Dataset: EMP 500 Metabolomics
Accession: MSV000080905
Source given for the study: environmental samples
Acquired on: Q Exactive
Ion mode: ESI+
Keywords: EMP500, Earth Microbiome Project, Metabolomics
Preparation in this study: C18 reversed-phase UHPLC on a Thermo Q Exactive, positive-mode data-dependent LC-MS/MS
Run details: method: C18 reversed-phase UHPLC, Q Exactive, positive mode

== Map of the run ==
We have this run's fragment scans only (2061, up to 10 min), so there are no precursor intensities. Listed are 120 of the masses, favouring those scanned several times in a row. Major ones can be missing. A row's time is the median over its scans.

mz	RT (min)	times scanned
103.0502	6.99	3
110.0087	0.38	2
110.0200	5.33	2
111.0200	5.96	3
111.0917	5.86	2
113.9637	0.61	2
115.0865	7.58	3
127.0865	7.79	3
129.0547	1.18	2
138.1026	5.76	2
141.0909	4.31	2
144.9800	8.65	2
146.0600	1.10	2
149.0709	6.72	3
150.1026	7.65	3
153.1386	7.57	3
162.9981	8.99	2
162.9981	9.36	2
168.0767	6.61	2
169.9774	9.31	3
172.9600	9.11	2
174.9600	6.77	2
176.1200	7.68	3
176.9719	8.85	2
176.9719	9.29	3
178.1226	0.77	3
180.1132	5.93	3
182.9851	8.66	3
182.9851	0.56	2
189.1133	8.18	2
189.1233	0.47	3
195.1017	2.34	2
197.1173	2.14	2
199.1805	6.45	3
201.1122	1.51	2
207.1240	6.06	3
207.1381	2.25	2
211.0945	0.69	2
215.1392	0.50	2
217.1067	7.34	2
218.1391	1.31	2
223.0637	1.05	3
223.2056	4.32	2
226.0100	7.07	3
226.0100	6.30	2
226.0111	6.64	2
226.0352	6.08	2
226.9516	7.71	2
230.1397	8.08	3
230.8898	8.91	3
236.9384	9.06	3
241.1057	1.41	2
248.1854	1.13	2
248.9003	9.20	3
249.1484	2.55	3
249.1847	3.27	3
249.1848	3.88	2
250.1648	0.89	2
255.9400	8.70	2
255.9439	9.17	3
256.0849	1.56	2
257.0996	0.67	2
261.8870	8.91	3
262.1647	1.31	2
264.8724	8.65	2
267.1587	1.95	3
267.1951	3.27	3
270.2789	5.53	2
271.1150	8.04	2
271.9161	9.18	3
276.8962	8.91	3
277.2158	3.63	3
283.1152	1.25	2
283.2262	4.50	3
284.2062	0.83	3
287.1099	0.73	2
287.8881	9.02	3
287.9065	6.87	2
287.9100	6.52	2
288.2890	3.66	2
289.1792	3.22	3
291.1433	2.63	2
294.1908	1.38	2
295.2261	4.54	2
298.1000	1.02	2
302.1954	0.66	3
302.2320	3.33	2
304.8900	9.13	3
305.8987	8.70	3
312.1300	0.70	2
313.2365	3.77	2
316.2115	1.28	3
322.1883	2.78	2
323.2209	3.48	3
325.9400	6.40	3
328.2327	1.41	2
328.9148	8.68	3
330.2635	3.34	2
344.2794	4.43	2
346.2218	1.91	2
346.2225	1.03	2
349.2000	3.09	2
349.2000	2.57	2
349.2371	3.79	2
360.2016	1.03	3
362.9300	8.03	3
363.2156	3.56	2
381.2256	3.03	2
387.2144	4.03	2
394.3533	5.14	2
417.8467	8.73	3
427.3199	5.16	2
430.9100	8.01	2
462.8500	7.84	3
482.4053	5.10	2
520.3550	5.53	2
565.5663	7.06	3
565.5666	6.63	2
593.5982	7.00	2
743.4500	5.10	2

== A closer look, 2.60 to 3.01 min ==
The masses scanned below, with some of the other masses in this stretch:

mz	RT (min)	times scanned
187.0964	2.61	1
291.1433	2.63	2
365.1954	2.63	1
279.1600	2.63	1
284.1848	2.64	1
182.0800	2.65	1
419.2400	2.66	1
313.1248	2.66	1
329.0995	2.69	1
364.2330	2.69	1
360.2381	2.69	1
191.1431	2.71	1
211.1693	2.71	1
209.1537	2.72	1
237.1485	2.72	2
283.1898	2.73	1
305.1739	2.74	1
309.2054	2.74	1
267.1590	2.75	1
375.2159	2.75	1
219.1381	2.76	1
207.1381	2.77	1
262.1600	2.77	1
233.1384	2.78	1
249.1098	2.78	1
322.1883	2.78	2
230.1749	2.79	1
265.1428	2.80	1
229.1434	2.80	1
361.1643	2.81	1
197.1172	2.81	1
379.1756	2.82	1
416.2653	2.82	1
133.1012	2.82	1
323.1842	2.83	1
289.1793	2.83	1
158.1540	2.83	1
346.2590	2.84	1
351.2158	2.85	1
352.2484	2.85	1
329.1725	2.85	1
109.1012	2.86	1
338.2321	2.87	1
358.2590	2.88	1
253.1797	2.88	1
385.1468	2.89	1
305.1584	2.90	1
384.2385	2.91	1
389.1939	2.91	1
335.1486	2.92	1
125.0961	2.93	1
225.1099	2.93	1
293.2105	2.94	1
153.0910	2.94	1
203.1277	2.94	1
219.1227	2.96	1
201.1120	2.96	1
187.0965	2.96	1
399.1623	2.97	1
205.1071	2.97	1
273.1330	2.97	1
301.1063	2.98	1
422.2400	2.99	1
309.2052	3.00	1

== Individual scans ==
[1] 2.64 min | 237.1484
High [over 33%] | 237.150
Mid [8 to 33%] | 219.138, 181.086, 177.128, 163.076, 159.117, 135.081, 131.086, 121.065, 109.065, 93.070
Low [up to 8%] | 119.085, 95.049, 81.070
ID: Likely formula C14H20O3 ([M+H]+, ion C14H21O3+).
Fragment ions:
81.070 = C6H9+ (C8H12O3 lost)
93.070 = C7H9+ (C7H12O3 lost)
95.049 = C6H7O+ (C8H14O2 lost)
109.065 = C7H9O+ (C7H12O2 lost)
119.085 = C9H11+ (C5H10O3 lost)
121.065 = C8H9O+ (C6H12O2 lost)
131.086 = C10H11+ (C4H10O3 lost)
135.081 = C9H11O+ (C5H10O2 lost)
159.117 = C12H15+ (C2H6O3 lost)
163.076 = C10H11O2+ (C4H10O lost)
177.128 = C12H17O+ (C2H4O2 lost)
181.086 = C10H13O3+ (C4H8 lost)
219.138 = C14H19O2+ (H2O lost)
237.150 = C14H21O3+ (precursor)

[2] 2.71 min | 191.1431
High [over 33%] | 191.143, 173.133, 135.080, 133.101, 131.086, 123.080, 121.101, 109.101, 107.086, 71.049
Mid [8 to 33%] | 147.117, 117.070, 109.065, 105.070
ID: Composition C13H19O+; not identified further.
Fragment ions:
71.049 = C4H7O+ (C9H12 lost)
105.070 = C8H9+ (C5H10O lost)
107.086 = C8H11+ (C5H8O lost)
109.065 = C7H9O+ (C6H10 lost)
109.101 = C8H13+ (C5H6O lost)
117.070 = C9H9+ (C4H10O lost)
123.080 = C8H11O+ (C5H8 lost)
131.086 = C10H11+ (C3H8O lost)
133.101 = C10H13+ (C3H6O lost)
135.080 = C9H11O+ (C4H8 lost)
147.117 = C11H15+ (C2H4O lost)
173.133 = C13H17+ (H2O lost)
191.143 = C13H19O+ (precursor)

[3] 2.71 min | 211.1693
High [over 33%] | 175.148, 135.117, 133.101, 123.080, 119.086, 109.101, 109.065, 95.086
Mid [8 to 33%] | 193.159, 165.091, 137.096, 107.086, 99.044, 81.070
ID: Likely formula C13H22O2 ([M+H]+, ion C13H23O2+).
Fragment ions:
81.070 = C6H9+ (C7H14O2 lost)
95.086 = C7H11+ (C6H12O2 lost)
99.044 = C5H7O2+ (C8H16 lost)
107.086 = C8H11+ (C5H12O2 lost)
109.065 = C7H9O+ (C6H14O lost)
109.101 = C8H13+ (C5H10O2 lost)
123.080 = C8H11O+ (C5H12O lost)
133.101 = C10H13+
135.117 = C10H15+ (C3H8O2 lost)
137.096 = C9H13O+ (C4H10O lost)
175.148 = C13H19+ (2 H2O lost)
193.159 = C13H21O+ (H2O lost)

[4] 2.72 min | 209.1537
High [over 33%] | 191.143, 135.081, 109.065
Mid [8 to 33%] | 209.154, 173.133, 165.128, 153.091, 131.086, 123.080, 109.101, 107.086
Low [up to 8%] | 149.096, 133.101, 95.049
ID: Likely formula C13H20O2 ([M+H]+, ion C13H21O2+).
Fragment ions:
95.049 = C6H7O+ (C7H14O lost)
107.086 = C8H11+ (C5H10O2 lost)
109.065 = C7H9O+ (C6H12O lost)
109.101 = C8H13+ (C5H8O2 lost)
123.080 = C8H11O+ (C5H10O lost)
131.086 = C10H11+
133.101 = C10H13+ (C3H8O2 lost)
135.081 = C9H11O+ (C4H10O lost)
149.096 = C10H13O+ (C3H8O lost)
153.091 = C9H13O2+ (C4H8 lost)
165.128 = C11H17O+ (C2H4O lost)
173.133 = C13H17+ (2 H2O lost)
191.143 = C13H19O+ (H2O lost)
209.154 = C13H21O2+ (precursor)

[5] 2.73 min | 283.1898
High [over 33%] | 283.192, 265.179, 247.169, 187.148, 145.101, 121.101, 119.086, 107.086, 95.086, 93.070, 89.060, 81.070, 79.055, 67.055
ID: Composition C16H27O4+; not identified further.
Fragment ions:
67.055 = C5H7+
79.055 = C6H7+
81.070 = C6H9+
93.070 = C7H9+ (C9H18O4 lost)
95.086 = C7H11+ (C9H16O4 lost)
107.086 = C8H11+ (C8H16O4 lost)
119.086 = C9H11+ (C7H16O4 lost)
145.101 = C11H13+
187.148 = C14H19+
247.169 = C16H23O2+ (2 H2O lost)
265.179 = C16H25O3+ (H2O lost)
283.192 = C16H27O4+ (precursor)

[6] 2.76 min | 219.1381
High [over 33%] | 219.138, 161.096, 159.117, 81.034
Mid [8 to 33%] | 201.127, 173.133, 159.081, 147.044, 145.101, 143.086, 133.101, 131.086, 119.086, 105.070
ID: Elutes with scan 1, and together they fit one molecule, C14H20O3, as [M+H]+ there and [M+H-H2O]+ here. That would make the ion C14H19O2+.
Fragment ions:
81.034 = C5H5O+ (C9H14O lost)
105.070 = C8H9+ (C6H10O2 lost)
119.086 = C9H11+ (C5H8O2 lost)
131.086 = C10H11+ (C4H8O2 lost)
133.101 = C10H13+ (C4H6O2 lost)
143.086 = C11H11+ (C3H8O2 lost)
145.101 = C11H13+ (C3H6O2 lost)
147.044 = C9H7O2+ (C5H12 lost)
159.081 = C11H11O+ (C3H8O lost)
159.117 = C12H15+ (C2H4O2 lost)
161.096 = C11H13O+ (C3H6O lost)
173.133 = C13H17+ (CH2O2 lost)
201.127 = C14H17O+ (H2O lost)
219.138 = C14H19O2+ (precursor)

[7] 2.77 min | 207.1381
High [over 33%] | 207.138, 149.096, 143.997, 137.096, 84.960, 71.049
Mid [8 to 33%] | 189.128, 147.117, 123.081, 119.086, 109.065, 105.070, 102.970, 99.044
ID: Composition C13H19O2+; not identified further.
Fragment ions:
71.049 = C4H7O+ (C9H12O lost)
99.044 = C5H7O2+ (C8H12 lost)
105.070 = C8H9+ (C5H10O2 lost)
109.065 = C7H9O+ (C6H10O lost)
119.086 = C9H11+ (C4H8O2 lost)
123.081 = C8H11O+ (C5H8O lost)
137.096 = C9H13O+ (C4H6O lost)
147.117 = C11H15+ (C2H4O2 lost)
149.096 = C10H13O+ (C3H6O lost)
189.128 = C13H17O+ (H2O lost)
207.138 = C13H19O2+ (precursor)

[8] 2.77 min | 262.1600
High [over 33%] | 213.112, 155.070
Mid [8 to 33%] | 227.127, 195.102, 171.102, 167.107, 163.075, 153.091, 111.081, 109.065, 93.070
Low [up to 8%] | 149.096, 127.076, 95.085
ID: Small ions: 95.085 C7H11+.

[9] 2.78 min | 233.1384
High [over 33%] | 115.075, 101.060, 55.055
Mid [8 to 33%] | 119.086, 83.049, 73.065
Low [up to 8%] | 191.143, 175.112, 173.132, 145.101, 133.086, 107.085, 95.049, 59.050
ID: Likely formula C11H20O5 ([M+H]+, ion C11H21O5+).
Fragment ions:
55.055 = C4H7+ (C7H14O5 lost)
59.050 = C3H7O+ (C8H14O4 lost)
73.065 = C4H9O+ (C7H12O4 lost)
83.049 = C5H7O+ (C6H14O4 lost)
95.049 = C6H7O+
101.060 = C5H9O2+ (C6H12O3 lost)
107.085 = C8H11+
115.075 = C6H11O2+ (C5H10O3 lost)
119.086 = C9H11+
133.086 = C6H13O3+ (C5H8O2 lost)

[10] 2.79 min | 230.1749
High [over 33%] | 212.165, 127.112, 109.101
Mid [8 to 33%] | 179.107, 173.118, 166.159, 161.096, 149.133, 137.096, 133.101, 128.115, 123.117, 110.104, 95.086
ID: Composition C12H24NO3+; not identified further.
Fragment ions:
95.086 = C7H11+ (C5H13NO3 lost)
109.101 = C8H13+ (C4H11NO3 lost)
123.117 = C9H15+ (C3H9NO3 lost)
127.112 = C8H15O+ (C4H9NO2 lost)
133.101 = C10H13+
137.096 = C9H13O+
149.133 = C11H17+
166.159 = C11H20N+ (CH2O2 + H2O lost)
173.118 = C9H17O3+ (C3H7N lost)
212.165 = C12H22NO2+ (H2O lost)

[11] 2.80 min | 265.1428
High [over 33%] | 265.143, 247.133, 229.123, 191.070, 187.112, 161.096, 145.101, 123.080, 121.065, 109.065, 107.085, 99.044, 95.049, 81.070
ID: Composition C15H21O4+; not identified further.
Fragment ions:
81.070 = C6H9+ (C9H12O4 lost)
95.049 = C6H7O+ (C9H14O3 lost)
99.044 = C5H7O2+ (C10H14O2 lost)
107.085 = C8H11+ (C7H10O4 lost)
109.065 = C7H9O+ (C8H12O3 lost)
121.065 = C8H9O+ (C7H12O3 lost)
123.080 = C8H11O+ (C7H10O3 lost)
145.101 = C11H13+ (C4H8O4 lost)
161.096 = C11H13O+ (C4H8O3 lost)
187.112 = C13H15O+ (C2H6O3 lost)
191.070 = C11H11O3+ (C4H10O lost)
229.123 = C15H17O2+ (2 H2O lost)
247.133 = C15H19O3+ (H2O lost)
265.143 = C15H21O4+ (precursor)

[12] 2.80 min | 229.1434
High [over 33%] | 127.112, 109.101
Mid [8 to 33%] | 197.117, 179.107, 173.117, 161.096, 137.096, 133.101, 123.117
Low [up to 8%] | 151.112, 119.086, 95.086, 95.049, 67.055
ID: Likely formula C12H20O4 ([M+H]+, ion C12H21O4+).
Fragment ions:
67.055 = C5H7+ (C7H14O4 lost)
95.049 = C6H7O+ (C6H14O3 lost)
95.086 = C7H11+ (C5H10O4 lost)
109.101 = C8H13+ (C4H8O4 lost)
119.086 = C9H11+
123.117 = C9H15+ (C3H6O4 lost)
127.112 = C8H15O+ (C4H6O3 lost)
133.101 = C10H13+
137.096 = C9H13O+ (C3H8O3 lost)
151.112 = C10H15O+ (C2H6O3 lost)
161.096 = C11H13O+
173.117 = C9H17O3+ (C3H4O lost)
179.107 = C11H15O2+
197.117 = C11H17O3+ (CH4O lost)

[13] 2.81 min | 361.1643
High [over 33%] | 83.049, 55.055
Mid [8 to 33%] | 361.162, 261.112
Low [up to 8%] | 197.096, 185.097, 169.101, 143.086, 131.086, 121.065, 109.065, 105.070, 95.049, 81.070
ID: Likely formula C20H24O6 ([M+H]+, ion C20H25O6+).
Fragment ions:
55.055 = C4H7+
81.070 = C6H9+
83.049 = C5H7O+
95.049 = C6H7O+
105.070 = C8H9+
109.065 = C7H9O+
121.065 = C8H9O+
131.086 = C10H11+
143.086 = C11H11+
169.101 = C13H13+ (C7H12O6 lost)
185.097 = C13H13O+ (C7H12O5 lost)
197.096 = C14H13O+ (C6H12O5 lost)
261.112 = C15H17O4+ (C5H8O2 lost)
361.162 = C20H25O6+ (precursor)

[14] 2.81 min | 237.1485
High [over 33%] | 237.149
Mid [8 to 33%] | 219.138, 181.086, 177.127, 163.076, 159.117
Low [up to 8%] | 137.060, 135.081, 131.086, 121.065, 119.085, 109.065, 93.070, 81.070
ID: Likely formula C14H20O3 ([M+H]+, ion C14H21O3+).
Fragment ions:
81.070 = C6H9+ (C8H12O3 lost)
93.070 = C7H9+ (C7H12O3 lost)
109.065 = C7H9O+ (C7H12O2 lost)
119.085 = C9H11+ (C5H10O3 lost)
121.065 = C8H9O+ (C6H12O2 lost)
131.086 = C10H11+ (C4H10O3 lost)
135.081 = C9H11O+ (C5H10O2 lost)
137.060 = C8H9O2+ (C6H12O lost)
159.117 = C12H15+ (C2H6O3 lost)
163.076 = C10H11O2+ (C4H10O lost)
177.127 = C12H17O+ (C2H4O2 lost)
181.086 = C10H13O3+ (C4H8 lost)
219.138 = C14H19O2+ (H2O lost)
237.149 = C14H21O3+ (precursor)

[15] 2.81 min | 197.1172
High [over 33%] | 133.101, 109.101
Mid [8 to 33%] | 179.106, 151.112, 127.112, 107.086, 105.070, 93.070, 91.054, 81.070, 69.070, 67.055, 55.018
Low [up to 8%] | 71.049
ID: Composition C11H17O3+; not identified further.
Fragment ions:
55.018 = C3H3O+ (C8H14O2 lost)
67.055 = C5H7+ (C6H10O3 lost)
69.070 = C5H9+ (C6H8O3 lost)
71.049 = C4H7O+ (C7H10O2 lost)
81.070 = C6H9+ (C5H8O3 lost)
91.054 = C7H7+ (C4H10O3 lost)
93.070 = C7H9+ (C4H8O3 lost)
105.070 = C8H9+ (C3H8O3 lost)
107.086 = C8H11+ (C3H6O3 lost)
109.101 = C8H13+ (C3H4O3 lost)
127.112 = C8H15O+ (C3H2O2 lost)
133.101 = C10H13+ (CH2O2 + H2O lost)
151.112 = C10H15O+ (CH2O2 lost)
179.106 = C11H15O2+ (H2O lost)

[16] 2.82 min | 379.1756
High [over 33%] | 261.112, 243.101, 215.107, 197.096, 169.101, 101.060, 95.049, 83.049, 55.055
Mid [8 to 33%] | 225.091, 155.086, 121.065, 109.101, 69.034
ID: Likely formula C20H26O7 ([M+H]+, ion C20H27O7+).
Fragment ions:
55.055 = C4H7+
69.034 = C4H5O+
83.049 = C5H7O+
95.049 = C6H7O+
101.060 = C5H9O2+
109.101 = C8H13+
121.065 = C8H9O+
155.086 = C12H11+
169.101 = C13H13+
197.096 = C14H13O+ (C6H14O6 lost)
215.107 = C14H15O2+ (C6H12O5 lost)
243.101 = C15H15O3+ (C5H12O4 lost)
261.112 = C15H17O4+ (C5H10O3 lost)

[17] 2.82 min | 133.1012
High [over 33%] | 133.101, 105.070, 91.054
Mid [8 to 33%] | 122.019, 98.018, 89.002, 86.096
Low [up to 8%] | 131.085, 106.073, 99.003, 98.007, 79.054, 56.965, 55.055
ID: Composition C10H13+; not identified further.
Fragment ions:
55.055 = C4H7+ (C6H6 lost)
79.054 = C6H7+ (C4H6 lost)
91.054 = C7H7+ (C3H6 lost)
105.070 = C8H9+ (C2H4 lost)
133.101 = C10H13+ (precursor)

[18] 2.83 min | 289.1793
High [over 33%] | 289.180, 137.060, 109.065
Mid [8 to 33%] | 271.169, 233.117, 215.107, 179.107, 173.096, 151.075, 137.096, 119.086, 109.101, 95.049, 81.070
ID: Composition C18H25O3+; not identified further.
Fragment ions:
81.070 = C6H9+
95.049 = C6H7O+ (C12H18O2 lost)
109.065 = C7H9O+ (C11H16O2 lost)
109.101 = C8H13+ (C10H12O3 lost)
119.086 = C9H11+ (C9H14O3 lost)
137.060 = C8H9O2+ (C10H16O lost)
137.096 = C9H13O+ (C9H12O2 lost)
151.075 = C9H11O2+ (C9H14O lost)
173.096 = C12H13O+ (C6H12O2 lost)
179.107 = C11H15O2+ (C7H10O lost)
215.107 = C14H15O2+ (C4H10O lost)
233.117 = C14H17O3+ (C4H8 lost)
271.169 = C18H23O2+ (H2O lost)
289.180 = C18H25O3+ (precursor)

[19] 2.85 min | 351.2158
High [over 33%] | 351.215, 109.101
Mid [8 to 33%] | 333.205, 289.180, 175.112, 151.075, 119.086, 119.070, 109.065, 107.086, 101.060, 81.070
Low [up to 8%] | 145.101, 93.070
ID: Composition C20H31O5+; not identified further.
Fragment ions:
81.070 = C6H9+
93.070 = C7H9+
101.060 = C5H9O2+
107.086 = C8H11+
109.065 = C7H9O+
109.101 = C8H13+
119.070 = C5H11O3+
119.086 = C9H11+
145.101 = C11H13+
151.075 = C9H11O2+
175.112 = C12H15O+ (C8H16O4 lost)
289.180 = C18H25O3+ (C2H6O2 lost)
333.205 = C20H29O4+ (H2O lost)
351.215 = C20H31O5+ (precursor)

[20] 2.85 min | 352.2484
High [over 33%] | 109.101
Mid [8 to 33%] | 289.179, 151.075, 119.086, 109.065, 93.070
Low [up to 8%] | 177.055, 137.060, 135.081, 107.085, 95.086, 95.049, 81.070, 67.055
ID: Likely formula C20H30O4 ([M+NH4]+, ion C20H34NO4+).
Fragment ions:
67.055 = C5H7+
81.070 = C6H9+
93.070 = C7H9+
95.049 = C6H7O+
95.086 = C7H11+
107.085 = C8H11+
109.065 = C7H9O+
109.101 = C8H13+
119.086 = C9H11+
135.081 = C9H11O+
137.060 = C8H9O2+
151.075 = C9H11O2+
177.055 = C10H9O3+
289.179 = C18H25O3+

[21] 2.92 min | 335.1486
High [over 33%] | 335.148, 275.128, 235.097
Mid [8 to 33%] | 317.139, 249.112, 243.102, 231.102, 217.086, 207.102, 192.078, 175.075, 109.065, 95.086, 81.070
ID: Composition C18H23O6+; not identified further.
Fragment ions:
81.070 = C6H9+
95.086 = C7H11+
109.065 = C7H9O+
175.075 = C11H11O2+ (C7H12O4 lost)
192.078 = C11H12O3+•
207.102 = C12H15O3+ (C6H8O3 lost)
217.086 = C13H13O3+ (C5H10O3 lost)
231.102 = C14H15O3+ (C4H8O3 lost)
235.097 = C13H15O4+ (C5H8O2 lost)
243.102 = C15H15O3+ (C3H8O3 lost)
249.112 = C14H17O4+ (C4H6O2 lost)
275.128 = C16H19O4+ (C2H4O2 lost)
317.139 = C18H21O5+ (H2O lost)
335.148 = C18H23O6+ (precursor)

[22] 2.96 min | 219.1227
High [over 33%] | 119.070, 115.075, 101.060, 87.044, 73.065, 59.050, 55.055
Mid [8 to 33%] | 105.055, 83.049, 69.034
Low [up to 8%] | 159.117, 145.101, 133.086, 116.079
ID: Likely formula C10H18O5 ([M+H]+, ion C10H19O5+).
Fragment ions:
55.055 = C4H7+ (C6H12O5 lost)
59.050 = C3H7O+ (C7H12O4 lost)
69.034 = C4H5O+ (C6H14O4 lost)
73.065 = C4H9O+ (C6H10O4 lost)
83.049 = C5H7O+ (C5H12O4 lost)
87.044 = C4H7O2+ (C6H12O3 lost)
101.060 = C5H9O2+ (C5H10O3 lost)
105.055 = C4H9O3+ (C6H10O2 lost)
115.075 = C6H11O2+ (C4H8O3 lost)
119.070 = C5H11O3+ (C5H8O2 lost)
133.086 = C6H13O3+ (C4H6O2 lost)
Ranked candidates for C10H18O5 [M+H]+:
3-(3-hydroxypentanoyloxy)pentanoic acid, CCC(O)CC(=O)OC(CC)CC(=O)O 0.04
methyl 3-(3-hydroxybutanoyloxy)pentanoate, CCC(CC(=O)OC)OC(=O)CC(C)O 0.04
3-(3-hydroxyhexanoyloxy)butanoic acid, CCCC(O)CC(=O)OC(C)CC(=O)O 0.04
other 0.88

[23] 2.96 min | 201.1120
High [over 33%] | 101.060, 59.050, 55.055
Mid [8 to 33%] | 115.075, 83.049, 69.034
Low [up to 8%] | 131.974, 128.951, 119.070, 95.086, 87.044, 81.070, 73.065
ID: Comes out with scan 22, and the two masses fit one molecule, C10H18O5, as [M+H]+ there and [M+H-H2O]+ here. That would make the ion C10H17O4+.
Fragment ions:
55.055 = C4H7+ (C6H10O4 lost)
59.050 = C3H7O+ (C7H10O3 lost)
69.034 = C4H5O+ (C6H12O3 lost)
73.065 = C4H9O+ (C6H8O3 lost)
83.049 = C5H7O+ (C5H10O3 lost)
87.044 = C4H7O2+ (C6H10O2 lost)
101.060 = C5H9O2+ (C5H8O2 lost)
115.075 = C6H11O2+ (C4H6O2 lost)
119.070 = C5H11O3+ (C5H6O lost)

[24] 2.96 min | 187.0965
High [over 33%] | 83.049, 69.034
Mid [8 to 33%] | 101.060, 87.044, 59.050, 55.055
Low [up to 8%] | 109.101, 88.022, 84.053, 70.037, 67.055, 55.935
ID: Composition C9H15O4+; not identified further.
Fragment ions:
55.055 = C4H7+ (C5H8O4 lost)
59.050 = C3H7O+ (C6H8O3 lost)
69.034 = C4H5O+ (C5H10O3 lost)
83.049 = C5H7O+ (C4H8O3 lost)
87.044 = C4H7O2+ (C5H8O2 lost)
101.060 = C5H9O2+ (C4H6O2 lost)

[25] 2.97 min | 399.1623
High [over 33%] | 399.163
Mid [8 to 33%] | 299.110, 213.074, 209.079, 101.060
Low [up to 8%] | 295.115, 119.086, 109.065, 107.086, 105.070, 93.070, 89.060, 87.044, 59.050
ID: Likely formula C17H28O9 ([M+Na]+, ion C17H28NaO9+).
Fragment ions:
59.050 = C3H7O+
87.044 = C4H7O2+
89.060 = C4H9O2+
93.070 = C7H9+
101.060 = C5H9O2+
105.070 = C8H9+
107.086 = C8H11+
109.065 = C7H9O+
119.086 = C9H11+
209.079 = C9H14NaO4+ (C8H14O5 lost)
213.074 = C8H14NaO5+ (C9H14O4 lost)
295.115 = C13H20NaO6+ (C4H8O3 lost)
299.110 = C12H20NaO7+ (C5H8O2 lost)
399.163 = C17H28NaO9+ (precursor)

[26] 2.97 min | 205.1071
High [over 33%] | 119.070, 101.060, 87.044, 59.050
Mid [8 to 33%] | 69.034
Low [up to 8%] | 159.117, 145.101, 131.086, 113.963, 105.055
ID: Likely formula C9H16O5 ([M+H]+, ion C9H17O5+).
Fragment ions:
59.050 = C3H7O+ (C6H10O4 lost)
69.034 = C4H5O+ (C5H12O4 lost)
87.044 = C4H7O2+ (C5H10O3 lost)
101.060 = C5H9O2+ (C4H8O3 lost)
105.055 = C4H9O3+ (C5H8O2 lost)
119.070 = C5H11O3+ (C4H6O2 lost)
Ranked candidates for C9H16O5 [M+H]+:
[(2R)-4-methoxy-4-oxobutan-2-yl] (3R)-3-hydroxybutanoate, COC(=O)CC(C)OC(=O)CC(C)O (in silico) 0.11
other 0.89

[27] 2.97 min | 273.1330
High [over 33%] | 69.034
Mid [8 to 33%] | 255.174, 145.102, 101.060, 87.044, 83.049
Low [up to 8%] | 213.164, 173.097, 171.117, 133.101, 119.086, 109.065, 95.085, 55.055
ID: Composition C13H21O6+; not identified further.
Fragment ions:
55.055 = C4H7+
69.034 = C4H5O+
83.049 = C5H7O+ (C8H14O5 lost)
87.044 = C4H7O2+ (C9H14O4 lost)
95.085 = C7H11+ (C6H10O6 lost)
101.060 = C5H9O2+ (C8H12O4 lost)
109.065 = C7H9O+ (C6H12O5 lost)
119.086 = C9H11+ (C4H10O6 lost)
133.101 = C10H13+ (C3H8O6 lost)
145.102 = C11H13+
173.097 = C12H13O+
Ranked candidates for C13H20O6 [M+H]+:
CC1CCC(=O)OC(C)CC(=O)OC(C)CC(=O)O1 (in silico) 0.15
CC1CC(=O)OC(CCCC2OC(=O)CC(C)O2)O1 0.11
CCC1CC(=O)OC(C)CC(=O)OC(C)CC(=O)O1 0.05
C=C(C)C(=O)OCC(CO)(CO)COC(=O)C(=C)C 0.04
other 0.65

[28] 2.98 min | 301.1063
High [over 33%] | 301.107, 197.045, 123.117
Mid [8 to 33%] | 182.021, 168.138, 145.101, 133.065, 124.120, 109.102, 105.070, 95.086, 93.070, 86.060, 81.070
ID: Best ion formula, uncertain: C17H17O5+.
Fragment ions:
81.070 = C6H9+
93.070 = C7H9+
95.086 = C7H11+
105.070 = C8H9+ (C9H8O5 lost)
133.065 = C9H9O+ (C8H8O4 lost)
145.101 = C11H13+ (C6H4O5 lost)
182.021 = C8H6O5+•
197.045 = C9H9O5+ (C8H8 lost)
301.107 = C17H17O5+ (precursor)
Ranked candidates for C17H16O5 [M+H]+:
COc1cc(O)c(C(=O)C=Cc2ccccc2)c(O)c1OC 0.32
COc1cc(O)c(OC)c(O)c1C(=O)C=Cc1ccccc1 0.04
other 0.64

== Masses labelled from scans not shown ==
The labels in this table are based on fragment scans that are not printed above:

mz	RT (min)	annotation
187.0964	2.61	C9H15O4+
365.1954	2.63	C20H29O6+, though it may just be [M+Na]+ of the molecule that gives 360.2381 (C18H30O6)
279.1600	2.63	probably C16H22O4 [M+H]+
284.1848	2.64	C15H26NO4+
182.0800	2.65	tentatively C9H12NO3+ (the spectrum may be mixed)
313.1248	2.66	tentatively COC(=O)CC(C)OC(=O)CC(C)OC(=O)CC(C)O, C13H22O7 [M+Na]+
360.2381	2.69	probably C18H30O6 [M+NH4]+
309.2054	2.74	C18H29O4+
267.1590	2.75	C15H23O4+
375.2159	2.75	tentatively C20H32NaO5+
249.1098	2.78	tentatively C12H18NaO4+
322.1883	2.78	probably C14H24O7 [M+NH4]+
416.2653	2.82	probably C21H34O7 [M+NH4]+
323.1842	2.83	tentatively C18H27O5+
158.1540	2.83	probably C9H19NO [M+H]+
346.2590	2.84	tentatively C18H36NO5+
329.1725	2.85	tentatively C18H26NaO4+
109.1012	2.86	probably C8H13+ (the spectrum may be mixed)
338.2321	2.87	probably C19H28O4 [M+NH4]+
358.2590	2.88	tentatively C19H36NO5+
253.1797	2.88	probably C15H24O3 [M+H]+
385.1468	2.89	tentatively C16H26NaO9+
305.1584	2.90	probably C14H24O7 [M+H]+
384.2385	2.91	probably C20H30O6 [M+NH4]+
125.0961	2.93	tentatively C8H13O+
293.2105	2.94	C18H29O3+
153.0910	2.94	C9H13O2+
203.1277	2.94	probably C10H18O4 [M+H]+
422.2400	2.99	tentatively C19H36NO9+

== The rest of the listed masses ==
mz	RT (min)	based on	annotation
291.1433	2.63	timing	probably [M+H]+ of the molecule that gives 313.1248 (tentatively COC(=O)CC(C)OC(=O)CC(C)OC(=O)CC(C)O)
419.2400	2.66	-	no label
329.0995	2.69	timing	probably [M+K]+ of the molecule that gives 313.1248 (tentatively COC(=O)CC(C)OC(=O)CC(C)OC(=O)CC(C)O)
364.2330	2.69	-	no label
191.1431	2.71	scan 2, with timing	probably [M+H-H2O]+ of the molecule that gives 209.1537 (C13H20O2)
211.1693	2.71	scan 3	probably C13H22O2 [M+H]+
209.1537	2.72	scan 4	probably C13H20O2 [M+H]+
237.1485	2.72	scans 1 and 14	probably C14H20O3 [M+H]+
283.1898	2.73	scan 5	C16H27O4+
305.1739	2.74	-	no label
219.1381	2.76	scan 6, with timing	probably [M+H-H2O]+ of the molecule that gives 237.1485 (C14H20O3)
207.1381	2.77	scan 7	C13H19O2+
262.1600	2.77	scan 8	no label
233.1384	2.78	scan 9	probably C11H20O5 [M+H]+
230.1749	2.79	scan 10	C12H24NO3+
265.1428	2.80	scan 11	C15H21O4+
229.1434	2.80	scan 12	probably C12H20O4 [M+H]+
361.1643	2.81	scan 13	probably C20H24O6 [M+H]+
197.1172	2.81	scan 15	C11H17O3+
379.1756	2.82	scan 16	probably C20H26O7 [M+H]+
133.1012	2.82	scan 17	C10H13+
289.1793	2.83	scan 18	C18H25O3+
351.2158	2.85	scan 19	C20H31O5+
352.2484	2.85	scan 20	probably C20H30O4 [M+NH4]+
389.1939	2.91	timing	probably [M+Na]+ of the molecule that gives 384.2385 (C20H30O6)
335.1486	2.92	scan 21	C18H23O6+
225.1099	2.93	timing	probably [M+Na]+ of the molecule that gives 203.1277 (C10H18O4)
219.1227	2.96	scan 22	probably C10H18O5 [M+H]+
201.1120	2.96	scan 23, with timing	probably [M+H-H2O]+ of the molecule that gives 219.1227 (C10H18O5)
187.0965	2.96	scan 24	C9H15O4+
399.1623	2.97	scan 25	probably C17H28O9 [M+Na]+
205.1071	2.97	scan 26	probably C9H16O5 [M+H]+
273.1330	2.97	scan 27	C13H21O6+
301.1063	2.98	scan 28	tentatively C17H17O5+
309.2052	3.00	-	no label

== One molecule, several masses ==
- At 2.66 min, 3 masses probably come from one molecule, tentatively COC(=O)CC(C)OC(=O)CC(C)OC(=O)CC(C)O (C13H22O7): 313.1248 [M+Na]+, 291.1433 [M+H]+ and 329.0995 [M+K]+.
- At 2.72 min, 2 masses probably come from one molecule, C13H20O2: 209.1537 [M+H]+ and 191.1431 [M+H-H2O]+.
- At 2.72 min, 2 masses probably come from one molecule, C14H20O3: 237.1485 [M+H]+ and 219.1381 [M+H-H2O]+.
- At 2.91 min, 2 masses probably come from one molecule, C20H30O6: 384.2385 [M+NH4]+ and 389.1939 [M+Na]+.
- At 2.94 min, 2 masses probably come from one molecule, C10H18O4: 203.1277 [M+H]+ and 225.1099 [M+Na]+.
- At 2.96 min, 2 masses probably come from one molecule, C10H18O5: 219.1227 [M+H]+ and 201.1120 [M+H-H2O]+.